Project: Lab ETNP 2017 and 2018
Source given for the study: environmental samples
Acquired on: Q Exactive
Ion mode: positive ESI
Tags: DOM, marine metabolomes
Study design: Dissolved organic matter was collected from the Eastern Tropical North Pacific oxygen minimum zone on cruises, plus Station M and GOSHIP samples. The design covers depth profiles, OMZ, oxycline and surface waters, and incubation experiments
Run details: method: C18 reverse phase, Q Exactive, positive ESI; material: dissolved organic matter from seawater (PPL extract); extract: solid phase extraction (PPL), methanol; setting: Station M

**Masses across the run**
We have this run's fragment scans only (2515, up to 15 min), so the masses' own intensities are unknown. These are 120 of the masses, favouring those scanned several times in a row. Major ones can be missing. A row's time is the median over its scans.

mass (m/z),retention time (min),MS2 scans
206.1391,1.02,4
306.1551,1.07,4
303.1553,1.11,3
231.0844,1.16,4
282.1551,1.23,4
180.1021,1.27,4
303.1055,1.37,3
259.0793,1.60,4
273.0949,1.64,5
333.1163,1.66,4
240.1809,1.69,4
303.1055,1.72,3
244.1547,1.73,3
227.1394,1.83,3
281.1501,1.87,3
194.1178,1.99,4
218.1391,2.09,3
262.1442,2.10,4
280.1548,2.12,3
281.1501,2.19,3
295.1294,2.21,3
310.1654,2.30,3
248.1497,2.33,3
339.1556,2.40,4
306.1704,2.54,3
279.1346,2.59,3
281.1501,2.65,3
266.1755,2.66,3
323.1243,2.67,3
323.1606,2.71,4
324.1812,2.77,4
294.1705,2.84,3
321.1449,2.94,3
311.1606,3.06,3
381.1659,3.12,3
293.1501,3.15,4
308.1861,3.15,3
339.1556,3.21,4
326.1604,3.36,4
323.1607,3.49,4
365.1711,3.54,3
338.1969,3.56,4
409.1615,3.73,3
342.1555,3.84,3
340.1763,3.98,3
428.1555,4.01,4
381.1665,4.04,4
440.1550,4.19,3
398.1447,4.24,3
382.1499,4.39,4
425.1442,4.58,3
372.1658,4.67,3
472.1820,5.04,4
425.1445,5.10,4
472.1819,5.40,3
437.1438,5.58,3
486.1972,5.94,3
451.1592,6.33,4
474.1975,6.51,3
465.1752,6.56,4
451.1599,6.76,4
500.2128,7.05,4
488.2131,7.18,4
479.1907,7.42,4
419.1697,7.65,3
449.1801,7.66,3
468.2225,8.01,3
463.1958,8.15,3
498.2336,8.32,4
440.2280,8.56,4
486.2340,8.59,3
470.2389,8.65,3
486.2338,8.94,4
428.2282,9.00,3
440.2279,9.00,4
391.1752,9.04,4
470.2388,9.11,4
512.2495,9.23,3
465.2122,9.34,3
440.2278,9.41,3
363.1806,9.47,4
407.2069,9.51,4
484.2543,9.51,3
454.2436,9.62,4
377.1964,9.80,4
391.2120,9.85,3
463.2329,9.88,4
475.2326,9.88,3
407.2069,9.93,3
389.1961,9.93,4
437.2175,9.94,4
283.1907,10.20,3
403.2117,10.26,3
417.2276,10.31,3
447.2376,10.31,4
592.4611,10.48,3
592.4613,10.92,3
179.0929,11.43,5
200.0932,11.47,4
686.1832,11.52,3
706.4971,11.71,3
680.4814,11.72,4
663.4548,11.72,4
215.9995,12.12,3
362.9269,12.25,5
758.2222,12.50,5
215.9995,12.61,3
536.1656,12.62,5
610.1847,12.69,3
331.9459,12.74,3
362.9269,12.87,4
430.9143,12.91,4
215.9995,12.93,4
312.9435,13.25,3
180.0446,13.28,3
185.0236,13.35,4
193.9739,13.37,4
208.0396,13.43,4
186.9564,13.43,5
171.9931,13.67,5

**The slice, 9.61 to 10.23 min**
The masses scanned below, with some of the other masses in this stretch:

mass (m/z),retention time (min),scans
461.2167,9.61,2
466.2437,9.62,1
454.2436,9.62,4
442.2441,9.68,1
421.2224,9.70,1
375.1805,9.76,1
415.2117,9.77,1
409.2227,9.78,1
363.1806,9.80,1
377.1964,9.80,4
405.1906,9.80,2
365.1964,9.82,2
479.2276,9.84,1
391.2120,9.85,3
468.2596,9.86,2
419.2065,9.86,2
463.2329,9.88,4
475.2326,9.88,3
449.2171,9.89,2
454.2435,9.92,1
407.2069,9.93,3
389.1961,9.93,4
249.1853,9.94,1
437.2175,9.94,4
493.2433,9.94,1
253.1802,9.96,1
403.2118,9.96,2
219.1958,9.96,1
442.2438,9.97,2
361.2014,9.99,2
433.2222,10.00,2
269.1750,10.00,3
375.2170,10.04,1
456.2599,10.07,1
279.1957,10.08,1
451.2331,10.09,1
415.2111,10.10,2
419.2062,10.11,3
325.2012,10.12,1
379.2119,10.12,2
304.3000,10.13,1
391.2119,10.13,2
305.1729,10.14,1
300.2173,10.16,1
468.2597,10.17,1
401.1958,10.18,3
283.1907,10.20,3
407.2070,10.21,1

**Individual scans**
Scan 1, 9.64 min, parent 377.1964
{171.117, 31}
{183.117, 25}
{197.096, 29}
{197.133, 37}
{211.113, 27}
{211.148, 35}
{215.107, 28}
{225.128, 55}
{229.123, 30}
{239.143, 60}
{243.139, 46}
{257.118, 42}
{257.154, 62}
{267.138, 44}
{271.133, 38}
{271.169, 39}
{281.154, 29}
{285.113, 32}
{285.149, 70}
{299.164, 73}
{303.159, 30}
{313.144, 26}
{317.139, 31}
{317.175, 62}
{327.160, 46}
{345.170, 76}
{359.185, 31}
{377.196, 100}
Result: Ion formula C21H29O6+; adduct and structure open.
Annotated peaks:
- 171.117 C13H15+
- 183.117 C14H15+
- 197.096 C14H13O+
- 197.133 C15H17+
- 211.113 C15H15O+
- 211.148 C16H19+
- 215.107 C14H15O2+
- 225.128 C16H17O+
- 229.123 C15H17O2+
- 239.143 C17H19O+
- 243.139 C16H19O2+
- 257.118 C16H17O3+
- 257.154 C17H21O2+
- 267.138 C18H19O2+
- 271.133 C17H19O3+
- 271.169 C18H23O2+
- 281.154 C19H21O2+
- 285.149 C18H21O3+
- 299.164 C19H23O3+
- 303.159 C18H23O4+
- 313.144 C19H21O4+
- 317.139 C18H21O5+
- 317.175 C19H25O4+
- 327.160 C20H23O4+
- 345.170 C20H25O5+
- 359.185 C21H27O5+
- 377.196 C21H29O6+ (precursor)

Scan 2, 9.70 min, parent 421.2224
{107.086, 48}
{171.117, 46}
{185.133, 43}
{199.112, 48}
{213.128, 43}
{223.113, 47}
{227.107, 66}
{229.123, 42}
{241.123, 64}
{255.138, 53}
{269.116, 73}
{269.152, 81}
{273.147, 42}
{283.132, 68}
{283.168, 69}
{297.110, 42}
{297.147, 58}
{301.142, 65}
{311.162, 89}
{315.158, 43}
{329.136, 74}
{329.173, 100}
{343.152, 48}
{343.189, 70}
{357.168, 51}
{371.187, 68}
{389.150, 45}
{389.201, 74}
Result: Ion formula probably C23H33O7+. A better scan would help confirm this.

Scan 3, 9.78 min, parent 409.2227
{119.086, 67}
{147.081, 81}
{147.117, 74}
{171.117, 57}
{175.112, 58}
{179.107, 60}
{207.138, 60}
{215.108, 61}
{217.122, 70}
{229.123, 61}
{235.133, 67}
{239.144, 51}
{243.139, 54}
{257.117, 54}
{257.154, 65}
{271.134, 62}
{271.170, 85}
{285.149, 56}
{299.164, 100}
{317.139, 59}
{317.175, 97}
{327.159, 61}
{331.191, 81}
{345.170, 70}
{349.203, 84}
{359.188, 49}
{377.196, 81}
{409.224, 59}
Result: Ion C22H33O7+, likely [M+H]+ of C22H32O7; structure open.
Annotated peaks:
- 119.086 C9H11+
- 147.081 C10H11O+
- 147.117 C11H15+
- 171.117 C13H15+
- 175.112 C12H15O+
- 179.107 C11H15O2+
- 207.138 C13H19O2+
- 215.108 C14H15O2+
- 217.122 C14H17O2+
- 229.123 C15H17O2+
- 235.133 C14H19O3+
- 243.139 C16H19O2+
- 257.154 C17H21O2+
- 271.170 C18H23O2+
- 299.164 C19H23O3+
- 317.175 C19H25O4+
- 327.159 C20H23O4+
- 331.191 C20H27O4+
- 345.170 C20H25O5+
- 377.196 C21H29O6+
- 409.224 C22H33O7+ (precursor)

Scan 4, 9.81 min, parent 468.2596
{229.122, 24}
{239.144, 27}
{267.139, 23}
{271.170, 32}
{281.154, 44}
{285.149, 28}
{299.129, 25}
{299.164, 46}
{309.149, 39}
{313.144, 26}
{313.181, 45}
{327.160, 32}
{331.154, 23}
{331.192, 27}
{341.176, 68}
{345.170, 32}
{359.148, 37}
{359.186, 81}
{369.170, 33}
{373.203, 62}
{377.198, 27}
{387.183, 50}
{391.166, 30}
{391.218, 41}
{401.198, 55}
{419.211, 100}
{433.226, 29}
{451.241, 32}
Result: Ion C24H38NO8+, likely [M+NH4]+ of C24H34O8; structure open.

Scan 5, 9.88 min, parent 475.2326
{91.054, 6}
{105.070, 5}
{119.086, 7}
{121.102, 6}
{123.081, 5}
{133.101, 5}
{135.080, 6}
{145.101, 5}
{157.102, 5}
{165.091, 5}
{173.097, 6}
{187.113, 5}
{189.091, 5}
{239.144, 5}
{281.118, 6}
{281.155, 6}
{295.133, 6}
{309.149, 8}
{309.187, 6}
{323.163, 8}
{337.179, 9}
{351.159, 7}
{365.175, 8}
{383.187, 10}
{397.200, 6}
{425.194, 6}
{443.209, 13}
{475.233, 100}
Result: Ion formula probably C26H35O8+.
Annotated peaks:
- 91.054 C7H7+
- 105.070 C8H9+
- 119.086 C9H11+
- 121.102 C9H13+
- 123.081 C8H11O+
- 133.101 C10H13+
- 135.080 C9H11O+
- 145.101 C11H13+
- 157.102 C12H13+
- 165.091 C10H13O2+
- 173.097 C12H13O+
- 187.113 C13H15O+
- 189.091 C12H13O2+
- 239.144 C17H19O+
- 281.118 C18H17O3+
- 281.155 C19H21O2+
- 295.133 C19H19O3+
- 309.149 C20H21O3+
- 323.163 C21H23O3+
- 337.179 C22H25O3+
- 365.175 C23H25O4+
- 383.187 C23H27O5+
- 397.200 C24H29O5+
- 475.233 C26H35O8+ (precursor)

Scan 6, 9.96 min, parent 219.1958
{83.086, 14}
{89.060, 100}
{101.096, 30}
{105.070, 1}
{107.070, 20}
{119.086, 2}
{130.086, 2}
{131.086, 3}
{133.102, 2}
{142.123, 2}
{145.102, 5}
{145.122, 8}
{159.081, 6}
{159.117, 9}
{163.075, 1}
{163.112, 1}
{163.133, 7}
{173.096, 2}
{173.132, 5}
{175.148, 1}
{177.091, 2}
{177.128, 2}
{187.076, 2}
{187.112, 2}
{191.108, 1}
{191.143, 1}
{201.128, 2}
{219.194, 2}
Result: [M+H]+ of C12H26O3; a weak lead is 1-[2-(2-butoxyethoxy)ethoxy]butane, CCCCOCCOCCOCCCC or something close to it. Class: Organooxygen compounds.
Annotated peaks:
- 83.086 C6H11+
- 101.096 C6H13O+
- 107.070 C4H11O3+
- 145.122 C8H17O2+
- 163.133 C8H19O3+
- 219.194 C12H27O3+ (precursor)

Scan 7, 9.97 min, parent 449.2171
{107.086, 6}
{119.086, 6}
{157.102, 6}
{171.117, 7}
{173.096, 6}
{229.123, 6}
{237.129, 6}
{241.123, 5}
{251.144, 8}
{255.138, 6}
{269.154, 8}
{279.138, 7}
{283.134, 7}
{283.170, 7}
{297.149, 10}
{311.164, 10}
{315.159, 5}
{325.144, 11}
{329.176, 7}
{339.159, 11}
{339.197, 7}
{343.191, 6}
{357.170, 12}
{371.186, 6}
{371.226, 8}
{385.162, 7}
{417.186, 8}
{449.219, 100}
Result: Ion formula probably C24H33O8+.
Annotated peaks:
- 107.086 C8H11+
- 119.086 C9H11+
- 157.102 C12H13+
- 171.117 C13H15+
- 173.096 C12H13O+
- 229.123 C15H17O2+
- 241.123 C16H17O2+
- 251.144 C18H19O+
- 255.138 C17H19O2+
- 269.154 C18H21O2+
- 283.134 C18H19O3+
- 283.170 C19H23O2+
- 297.149 C19H21O3+
- 311.164 C20H23O3+
- 315.159 C19H23O4+
- 329.176 C20H25O4+
- 339.159 C21H23O4+
- 339.197 C22H27O3+
- 343.191 C21H27O4+
- 357.170 C21H25O5+
- 371.186 C22H27O5+
- 449.219 C24H33O8+ (precursor)

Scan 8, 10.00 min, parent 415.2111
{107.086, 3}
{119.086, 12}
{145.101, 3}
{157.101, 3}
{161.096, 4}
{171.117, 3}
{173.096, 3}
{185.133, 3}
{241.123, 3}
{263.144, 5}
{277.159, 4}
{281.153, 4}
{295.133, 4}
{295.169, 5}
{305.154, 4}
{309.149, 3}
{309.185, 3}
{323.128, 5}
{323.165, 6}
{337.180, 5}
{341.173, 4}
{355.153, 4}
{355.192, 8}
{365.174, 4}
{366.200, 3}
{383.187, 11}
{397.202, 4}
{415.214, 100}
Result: Ion formula probably C24H31O6+.
Annotated peaks:
- 107.086 C8H11+
- 119.086 C9H11+
- 145.101 C11H13+
- 157.101 C12H13+
- 161.096 C11H13O+
- 171.117 C13H15+
- 173.096 C12H13O+
- 185.133 C14H17+
- 241.123 C16H17O2+
- 263.144 C19H19O+
- 277.159 C20H21O+
- 281.153 C19H21O2+
- 295.133 C19H19O3+
- 295.169 C20H23O2+
- 305.154 C21H21O2+
- 309.149 C20H21O3+
- 309.185 C21H25O2+
- 323.165 C21H23O3+
- 337.180 C22H25O3+
- 355.153 C21H23O5+
- 355.192 C22H27O4+
- 383.187 C23H27O5+
- 397.202 C24H29O5+
- 415.214 C24H31O6+ (precursor)
Structure candidates for C24H30O6 [M+H]+, most likely first:
- Eplerenone, COC(=O)C1CC2=CC(=O)CCC2(C)C23OC2CC2(C)C(CCC24CCC(=O)O4)C13 (0.32)
- COC(=O)C1CC2=CC(=O)CCC2(C)C2C3OC3C3(C)C(CCC34CCC(=O)O4)C12 (0.06)
- something else (0.62)

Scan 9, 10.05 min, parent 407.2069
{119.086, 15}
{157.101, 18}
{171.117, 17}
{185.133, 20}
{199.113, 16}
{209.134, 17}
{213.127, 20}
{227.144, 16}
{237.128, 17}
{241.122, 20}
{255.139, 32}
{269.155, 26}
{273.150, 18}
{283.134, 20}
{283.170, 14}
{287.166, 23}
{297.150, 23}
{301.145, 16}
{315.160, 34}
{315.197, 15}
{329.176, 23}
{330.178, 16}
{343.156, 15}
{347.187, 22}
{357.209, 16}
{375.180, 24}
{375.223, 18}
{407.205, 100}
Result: Ion C22H31O7+, likely [M+H]+ of C22H30O7; structure open.
Annotated peaks:
- 119.086 C9H11+
- 157.101 C12H13+
- 171.117 C13H15+
- 185.133 C14H17+
- 199.113 C14H15O+
- 209.134 C16H17+
- 227.144 C16H19O+
- 241.122 C16H17O2+
- 255.139 C17H19O2+
- 269.155 C18H21O2+
- 273.150 C17H21O3+
- 283.170 C19H23O2+
- 287.166 C18H23O3+
- 297.150 C19H21O3+
- 301.145 C18H21O4+
- 315.160 C19H23O4+
- 315.197 C20H27O3+
- 329.176 C20H25O4+
- 343.156 C20H23O5+
- 347.187 C20H27O5+
- 375.180 C21H27O6+
- 407.205 C22H31O7+ (precursor)

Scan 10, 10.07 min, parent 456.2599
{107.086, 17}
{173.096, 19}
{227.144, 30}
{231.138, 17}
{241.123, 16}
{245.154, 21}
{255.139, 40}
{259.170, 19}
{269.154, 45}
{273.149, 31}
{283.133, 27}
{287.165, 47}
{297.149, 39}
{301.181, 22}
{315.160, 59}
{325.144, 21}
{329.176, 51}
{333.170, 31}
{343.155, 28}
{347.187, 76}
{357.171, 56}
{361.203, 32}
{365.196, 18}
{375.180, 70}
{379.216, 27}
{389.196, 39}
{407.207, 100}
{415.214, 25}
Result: Ion C23H38NO8+, likely [M+NH4]+ of C23H34O8; structure open.
Annotated peaks:
- 107.086 C8H11+
- 173.096 C12H13O+
- 227.144 C16H19O+
- 231.138 C15H19O2+
- 241.123 C16H17O2+
- 245.154 C16H21O2+
- 259.170 C17H23O2+
- 325.144 C20H21O4+
- 329.176 C20H25O4+
- 343.155 C20H23O5+
- 347.187 C20H27O5+
- 357.171 C21H25O5+
- 361.203 C21H29O5+
- 365.196 C20H29O6+
- 375.180 C21H27O6+
- 389.196 C22H29O6+
- 407.207 C22H31O7+

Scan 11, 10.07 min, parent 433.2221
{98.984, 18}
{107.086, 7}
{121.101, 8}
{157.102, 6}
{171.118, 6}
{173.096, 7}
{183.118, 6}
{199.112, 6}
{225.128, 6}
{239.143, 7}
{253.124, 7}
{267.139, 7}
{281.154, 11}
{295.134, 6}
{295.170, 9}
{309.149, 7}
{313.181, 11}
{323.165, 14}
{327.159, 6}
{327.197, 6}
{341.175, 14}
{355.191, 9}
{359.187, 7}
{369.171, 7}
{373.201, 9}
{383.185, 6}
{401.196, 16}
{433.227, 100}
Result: Mass differences fit CH4O to 401.196, C2H4O2 to 373.201. Fragments with one fitting formula: 171.118 C13H15+, 157.102 C12H13+, 121.101 C9H13+, 107.086 C8H11+.

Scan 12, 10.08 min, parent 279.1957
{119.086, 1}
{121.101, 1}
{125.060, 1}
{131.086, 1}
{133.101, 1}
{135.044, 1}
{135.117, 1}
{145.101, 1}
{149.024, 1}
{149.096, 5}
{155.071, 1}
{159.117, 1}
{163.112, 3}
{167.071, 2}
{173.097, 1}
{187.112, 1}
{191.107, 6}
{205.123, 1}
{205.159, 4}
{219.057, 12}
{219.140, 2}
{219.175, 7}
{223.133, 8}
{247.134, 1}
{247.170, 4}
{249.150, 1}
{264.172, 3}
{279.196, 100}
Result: Ion C17H27O3+, likely [M+H]+ of C17H26O3; structure open.
Annotated peaks:
- 119.086 C9H11+
- 121.101 C9H13+
- 125.060 C7H9O2+
- 131.086 C10H11+
- 133.101 C10H13+
- 135.044 C8H7O2+
- 135.117 C10H15+
- 145.101 C11H13+
- 149.096 C10H13O+
- 155.071 C8H11O3+
- 159.117 C12H15+
- 163.112 C11H15O+
- 167.071 C9H11O3+
- 191.107 C12H15O2+
- 205.123 C13H17O2+
- 205.159 C14H21O+
- 219.175 C15H23O+
- 223.133 C13H19O3+
- 247.170 C16H23O2+
- 249.150 C15H21O3+
- 264.172 C16H24O3+•
- 279.196 C17H27O3+ (precursor)

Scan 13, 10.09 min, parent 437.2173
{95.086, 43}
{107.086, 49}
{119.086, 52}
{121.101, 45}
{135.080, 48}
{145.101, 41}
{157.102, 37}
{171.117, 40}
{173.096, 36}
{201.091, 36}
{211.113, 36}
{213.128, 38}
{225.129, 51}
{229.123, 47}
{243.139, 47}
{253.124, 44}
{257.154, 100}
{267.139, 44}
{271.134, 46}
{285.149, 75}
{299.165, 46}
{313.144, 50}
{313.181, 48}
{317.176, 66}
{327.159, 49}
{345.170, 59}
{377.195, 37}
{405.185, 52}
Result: Ion formula probably C23H33O8+.
Annotated peaks:
- 95.086 C7H11+
- 107.086 C8H11+
- 119.086 C9H11+
- 121.101 C9H13+
- 135.080 C9H11O+
- 145.101 C11H13+
- 157.102 C12H13+
- 171.117 C13H15+
- 173.096 C12H13O+
- 201.091 C13H13O2+
- 211.113 C15H15O+
- 213.128 C15H17O+
- 225.129 C16H17O+
- 229.123 C15H17O2+
- 243.139 C16H19O2+
- 257.154 C17H21O2+
- 271.134 C17H19O3+
- 285.149 C18H21O3+
- 299.165 C19H23O3+
- 313.181 C20H25O3+
- 317.176 C19H25O4+
- 327.159 C20H23O4+
- 345.170 C20H25O5+
Structure candidates for C23H32O8 [M+H]+, most likely first:
- COC(=O)C1CC(OC(C)=O)C(=O)C2C1(C)CCC1C(=O)OC(C3CCOC3)CC12C (0.38)
- something else (0.62)

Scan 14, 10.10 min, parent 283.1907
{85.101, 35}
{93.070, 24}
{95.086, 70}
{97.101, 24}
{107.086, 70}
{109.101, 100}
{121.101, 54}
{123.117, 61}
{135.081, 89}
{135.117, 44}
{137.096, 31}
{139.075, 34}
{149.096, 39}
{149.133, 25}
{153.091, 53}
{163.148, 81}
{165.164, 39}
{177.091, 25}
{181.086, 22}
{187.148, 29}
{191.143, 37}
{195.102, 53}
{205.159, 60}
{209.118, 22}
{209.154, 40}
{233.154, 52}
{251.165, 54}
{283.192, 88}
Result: Ion formula C16H27O4+; adduct and structure open.
Annotated peaks:
- 85.101 C6H13+
- 93.070 C7H9+
- 95.086 C7H11+
- 97.101 C7H13+
- 107.086 C8H11+
- 109.101 C8H13+
- 121.101 C9H13+
- 123.117 C9H15+
- 135.081 C9H11O+
- 135.117 C10H15+
- 137.096 C9H13O+
- 139.075 C8H11O2+
- 149.096 C10H13O+
- 149.133 C11H17+
- 153.091 C9H13O2+
- 163.148 C12H19+
- 165.164 C12H21+
- 181.086 C10H13O3+
- 187.148 C14H19+
- 191.143 C13H19O+
- 195.102 C11H15O3+
- 205.159 C14H21O+
- 209.118 C12H17O3+
- 209.154 C13H21O2+
- 233.154 C15H21O2+
- 251.165 C15H23O3+
- 283.192 C16H27O4+ (precursor)

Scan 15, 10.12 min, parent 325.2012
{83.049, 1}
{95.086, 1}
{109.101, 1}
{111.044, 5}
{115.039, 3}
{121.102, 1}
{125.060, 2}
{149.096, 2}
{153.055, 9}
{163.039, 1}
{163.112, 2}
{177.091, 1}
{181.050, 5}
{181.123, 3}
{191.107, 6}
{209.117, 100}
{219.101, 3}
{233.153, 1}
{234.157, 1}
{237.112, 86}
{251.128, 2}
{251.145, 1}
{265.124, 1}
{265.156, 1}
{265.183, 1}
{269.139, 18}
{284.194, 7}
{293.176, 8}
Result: Ion C18H29O5+, likely [M+H]+ of C18H28O5; structure open.
Annotated peaks:
- 111.044 C6H7O2+
- 153.055 C8H9O3+
- 181.050 C9H9O4+
- 191.107 C12H15O2+
- 209.117 C12H17O3+
- 237.112 C13H17O4+
- 269.139 C14H21O5+
- 293.176 C17H25O4+

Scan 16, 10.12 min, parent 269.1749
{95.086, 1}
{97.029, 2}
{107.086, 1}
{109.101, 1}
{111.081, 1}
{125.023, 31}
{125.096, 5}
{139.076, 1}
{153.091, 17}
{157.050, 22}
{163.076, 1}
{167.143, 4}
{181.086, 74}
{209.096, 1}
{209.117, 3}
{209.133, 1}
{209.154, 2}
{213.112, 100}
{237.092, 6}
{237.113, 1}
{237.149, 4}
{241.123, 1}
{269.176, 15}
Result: Ion C15H25O4+, likely [M+H]+ of C15H24O4; structure open.
Annotated peaks:
- 125.023 C6H5O3+
- 125.096 C8H13O+
- 153.091 C9H13O2+
- 157.050 C7H9O4+
- 181.086 C10H13O3+
- 213.112 C11H17O4+
- 269.176 C15H25O4+ (precursor)

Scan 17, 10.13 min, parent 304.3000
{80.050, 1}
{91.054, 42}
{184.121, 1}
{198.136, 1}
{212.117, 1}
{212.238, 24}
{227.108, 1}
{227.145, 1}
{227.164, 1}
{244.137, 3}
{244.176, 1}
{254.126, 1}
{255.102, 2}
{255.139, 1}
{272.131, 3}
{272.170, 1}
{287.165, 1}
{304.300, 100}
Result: Ion formula C21H38N+; adduct and structure open. Class: Benzene and substituted derivatives.
Annotated peaks:
- 91.054 C7H7+
- 212.238 C14H30N+
- 304.300 C21H38N+ (precursor)

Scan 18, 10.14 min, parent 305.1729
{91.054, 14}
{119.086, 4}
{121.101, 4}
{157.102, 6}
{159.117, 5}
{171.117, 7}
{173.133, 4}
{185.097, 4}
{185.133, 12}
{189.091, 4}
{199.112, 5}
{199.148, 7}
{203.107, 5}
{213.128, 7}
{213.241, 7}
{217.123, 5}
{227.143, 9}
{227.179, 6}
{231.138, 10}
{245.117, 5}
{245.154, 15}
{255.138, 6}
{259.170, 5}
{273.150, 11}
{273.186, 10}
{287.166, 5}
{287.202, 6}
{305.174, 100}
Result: Ion C16H26NaO4+, likely [M+Na]+ of C16H26O4; structure open. This ion alone may not settle the call.
Annotated peaks:
- 91.054 C7H7+
- 119.086 C9H11+
- 121.101 C9H13+
- 157.102 C12H13+
- 159.117 C12H15+
- 171.117 C13H15+
- 173.133 C13H17+
- 185.097 C13H13O+
- 185.133 C14H17+
- 199.112 C14H15O+
- 199.148 C15H19+
- 203.107 C13H15O2+
- 213.128 C15H17O+
- 217.123 C14H17O2+
- 227.143 C16H19O+
- 231.138 C15H19O2+
- 245.154 C16H21O2+
- 305.174 C16H26NaO4+ (precursor)

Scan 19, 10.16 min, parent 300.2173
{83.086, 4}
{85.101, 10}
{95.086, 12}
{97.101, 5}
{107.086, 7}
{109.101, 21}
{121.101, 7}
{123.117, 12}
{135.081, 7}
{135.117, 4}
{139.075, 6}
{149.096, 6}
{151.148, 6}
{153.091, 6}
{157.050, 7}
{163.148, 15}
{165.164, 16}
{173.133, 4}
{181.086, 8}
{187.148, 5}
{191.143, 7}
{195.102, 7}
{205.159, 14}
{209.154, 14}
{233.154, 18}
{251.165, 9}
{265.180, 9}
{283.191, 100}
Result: Elutes with scan 18, and the two masses fit one molecule, C16H26O4, as [M+Na]+ there and [M+NH4]+ here. The ion is then C16H30NO4+.
Annotated peaks:
- 83.086 C6H11+
- 85.101 C6H13+
- 95.086 C7H11+
- 97.101 C7H13+
- 107.086 C8H11+
- 109.101 C8H13+
- 121.101 C9H13+
- 123.117 C9H15+
- 135.081 C9H11O+
- 135.117 C10H15+
- 139.075 C8H11O2+
- 149.096 C10H13O+
- 151.148 C11H19+
- 153.091 C9H13O2+
- 157.050 C7H9O4+
- 163.148 C12H19+
- 165.164 C12H21+
- 173.133 C13H17+
- 187.148 C14H19+
- 191.143 C13H19O+
- 205.159 C14H21O+
- 209.154 C13H21O2+
- 233.154 C15H21O2+
- 251.165 C15H23O3+
- 265.180 C16H25O3+
- 283.191 C16H27O4+

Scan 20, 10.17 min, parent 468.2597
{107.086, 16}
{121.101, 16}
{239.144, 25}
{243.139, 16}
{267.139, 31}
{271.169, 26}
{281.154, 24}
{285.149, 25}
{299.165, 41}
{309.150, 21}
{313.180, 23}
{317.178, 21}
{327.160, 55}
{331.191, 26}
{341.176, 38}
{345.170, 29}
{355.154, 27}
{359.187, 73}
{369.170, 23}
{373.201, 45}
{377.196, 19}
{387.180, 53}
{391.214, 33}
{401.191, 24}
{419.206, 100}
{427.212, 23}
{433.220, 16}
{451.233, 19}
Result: Ion formula C24H38NO8+; adduct and structure open.
Annotated peaks:
- 107.086 C8H11+
- 121.101 C9H13+
- 239.144 C17H19O+
- 243.139 C16H19O2+
- 271.169 C18H23O2+
- 317.178 C22H23NO+•
- 331.191 C20H27O4+
- 341.176 C21H25O4+
- 355.154 C21H23O5+
- 359.187 C21H27O5+
- 369.170 C22H25O5+
- 373.201 C22H29O5+
- 377.196 C21H29O6+
- 387.180 C22H27O6+
- 391.214 C22H31O6+
- 419.206 C23H31O7+
- 451.233 C24H35O8+

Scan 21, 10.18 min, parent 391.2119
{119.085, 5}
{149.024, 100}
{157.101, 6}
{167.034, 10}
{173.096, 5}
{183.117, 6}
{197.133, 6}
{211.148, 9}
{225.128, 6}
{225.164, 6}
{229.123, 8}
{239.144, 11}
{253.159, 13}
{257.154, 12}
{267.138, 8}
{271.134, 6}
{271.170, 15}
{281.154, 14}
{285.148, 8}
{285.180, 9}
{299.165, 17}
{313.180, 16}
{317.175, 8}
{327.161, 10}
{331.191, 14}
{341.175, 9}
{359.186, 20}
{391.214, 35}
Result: Ion formula C22H31O6+; adduct and structure open.
Annotated peaks:
- 119.085 C9H11+
- 149.024 C8H5O3+
- 157.101 C12H13+
- 167.034 C8H7O4+
- 173.096 C12H13O+
- 183.117 C14H15+
- 197.133 C15H17+
- 211.148 C16H19+
- 225.128 C16H17O+
- 225.164 C17H21+
- 229.123 C15H17O2+
- 239.144 C17H19O+
- 253.159 C18H21O+
- 257.154 C17H21O2+
- 271.134 C17H19O3+
- 271.170 C18H23O2+
- 281.154 C19H21O2+
- 285.148 C18H21O3+
- 299.165 C19H23O3+
- 313.180 C20H25O3+
- 317.175 C19H25O4+
- 327.161 C20H23O4+
- 331.191 C20H27O4+
- 341.175 C21H25O4+
- 359.186 C21H27O5+
- 391.214 C22H31O6+ (precursor)

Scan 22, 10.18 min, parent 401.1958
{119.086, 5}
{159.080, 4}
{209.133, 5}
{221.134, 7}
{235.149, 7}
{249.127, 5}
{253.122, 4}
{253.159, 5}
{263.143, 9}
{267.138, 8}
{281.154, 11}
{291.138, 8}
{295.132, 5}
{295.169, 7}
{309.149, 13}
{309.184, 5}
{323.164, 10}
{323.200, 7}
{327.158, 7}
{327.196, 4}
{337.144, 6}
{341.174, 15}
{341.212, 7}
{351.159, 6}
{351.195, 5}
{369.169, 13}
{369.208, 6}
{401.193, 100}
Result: Mass differences fit CH4O to 369.169, C2H4O2 to 341.174, C2H2O3 to 327.196. Fragments with one fitting formula: 119.086 C9H11+.

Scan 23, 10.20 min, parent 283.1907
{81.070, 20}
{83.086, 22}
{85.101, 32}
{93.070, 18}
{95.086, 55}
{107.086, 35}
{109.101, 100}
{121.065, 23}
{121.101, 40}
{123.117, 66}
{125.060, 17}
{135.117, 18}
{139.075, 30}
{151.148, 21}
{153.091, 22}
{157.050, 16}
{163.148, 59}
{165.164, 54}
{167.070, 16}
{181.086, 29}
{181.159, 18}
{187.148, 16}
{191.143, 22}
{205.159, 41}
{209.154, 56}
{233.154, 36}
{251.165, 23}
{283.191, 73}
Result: Appears at about the same time as scan 18, and together they fit one molecule, C16H26O4, as [M+Na]+ there and [M+H]+ here. So this ion is probably C16H27O4+.
Annotated peaks:
- 81.070 C6H9+
- 83.086 C6H11+
- 85.101 C6H13+
- 93.070 C7H9+
- 95.086 C7H11+
- 107.086 C8H11+
- 109.101 C8H13+
- 121.065 C8H9O+
- 121.101 C9H13+
- 123.117 C9H15+
- 125.060 C7H9O2+
- 135.117 C10H15+
- 139.075 C8H11O2+
- 151.148 C11H19+
- 153.091 C9H13O2+
- 157.050 C7H9O4+
- 163.148 C12H19+
- 165.164 C12H21+
- 167.070 C9H11O3+
- 181.086 C10H13O3+
- 181.159 C12H21O+
- 187.148 C14H19+
- 191.143 C13H19O+
- 205.159 C14H21O+
- 209.154 C13H21O2+
- 233.154 C15H21O2+
- 251.165 C15H23O3+
- 283.191 C16H27O4+ (precursor)

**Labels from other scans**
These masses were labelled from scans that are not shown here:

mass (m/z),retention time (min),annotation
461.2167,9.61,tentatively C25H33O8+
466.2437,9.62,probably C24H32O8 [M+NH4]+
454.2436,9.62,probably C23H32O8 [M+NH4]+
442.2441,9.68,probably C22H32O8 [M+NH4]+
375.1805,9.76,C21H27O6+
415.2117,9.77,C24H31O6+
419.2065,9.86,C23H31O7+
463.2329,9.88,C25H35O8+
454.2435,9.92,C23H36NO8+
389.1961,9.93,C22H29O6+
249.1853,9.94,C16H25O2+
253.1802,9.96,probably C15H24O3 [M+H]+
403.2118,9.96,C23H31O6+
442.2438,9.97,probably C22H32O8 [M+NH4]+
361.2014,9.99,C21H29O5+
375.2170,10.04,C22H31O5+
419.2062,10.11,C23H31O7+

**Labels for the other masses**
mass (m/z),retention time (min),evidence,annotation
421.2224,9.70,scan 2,tentatively C23H33O7+
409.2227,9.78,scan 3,probably C22H32O7 [M+H]+
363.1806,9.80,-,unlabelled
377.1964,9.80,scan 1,C21H29O6+
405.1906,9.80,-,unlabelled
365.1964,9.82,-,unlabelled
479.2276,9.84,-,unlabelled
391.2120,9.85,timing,probably [M+H-H2O]+ of the molecule that gives 409.2227 (C22H32O7)
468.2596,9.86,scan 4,probably C24H34O8 [M+NH4]+
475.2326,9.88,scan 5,tentatively C26H35O8+
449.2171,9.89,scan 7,tentatively C24H33O8+
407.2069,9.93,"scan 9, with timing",probably [M+H-H2O]+ of the molecule that gives 442.2438 (C22H32O8)
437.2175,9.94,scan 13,tentatively C23H33O8+
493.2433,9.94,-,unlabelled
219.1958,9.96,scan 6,"tentatively 1-[2-(2-butoxyethoxy)ethoxy]butane or an isomer, C12H26O3 [M+H]+, usually a lab contaminant"
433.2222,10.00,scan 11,unlabelled
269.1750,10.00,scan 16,probably C15H24O4 [M+H]+
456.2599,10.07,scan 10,probably C23H34O8 [M+NH4]+
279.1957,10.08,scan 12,probably C17H26O3 [M+H]+
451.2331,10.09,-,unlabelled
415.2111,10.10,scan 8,tentatively C24H31O6+
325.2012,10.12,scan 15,probably C18H28O5 [M+H]+
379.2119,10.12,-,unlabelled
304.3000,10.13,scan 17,C21H38N+
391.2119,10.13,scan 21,C22H31O6+
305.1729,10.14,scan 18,probably C16H26O4 [M+Na]+
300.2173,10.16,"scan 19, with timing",probably [M+NH4]+ of the molecule that gives 305.1729 (C16H26O4)
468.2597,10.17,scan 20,C24H38NO8+
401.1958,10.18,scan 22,unlabelled
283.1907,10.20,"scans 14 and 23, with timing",probably [M+H]+ of the molecule that gives 305.1729 (C16H26O4)
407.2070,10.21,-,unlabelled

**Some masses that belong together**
- At 9.78 min, 2 masses probably come from one molecule, C22H32O7: 409.2227 [M+H]+ and 391.2120 [M+H-H2O]+.
- At 9.97 min, 2 masses probably come from one molecule, C22H32O8: 442.2438 [M+NH4]+ and 407.2069 [M+H-H2O]+.
- At 10.14 min, 3 masses probably come from one molecule, C16H26O4: 305.1729 [M+Na]+, 283.1907 [M+H]+ and 300.2173 [M+NH4]+.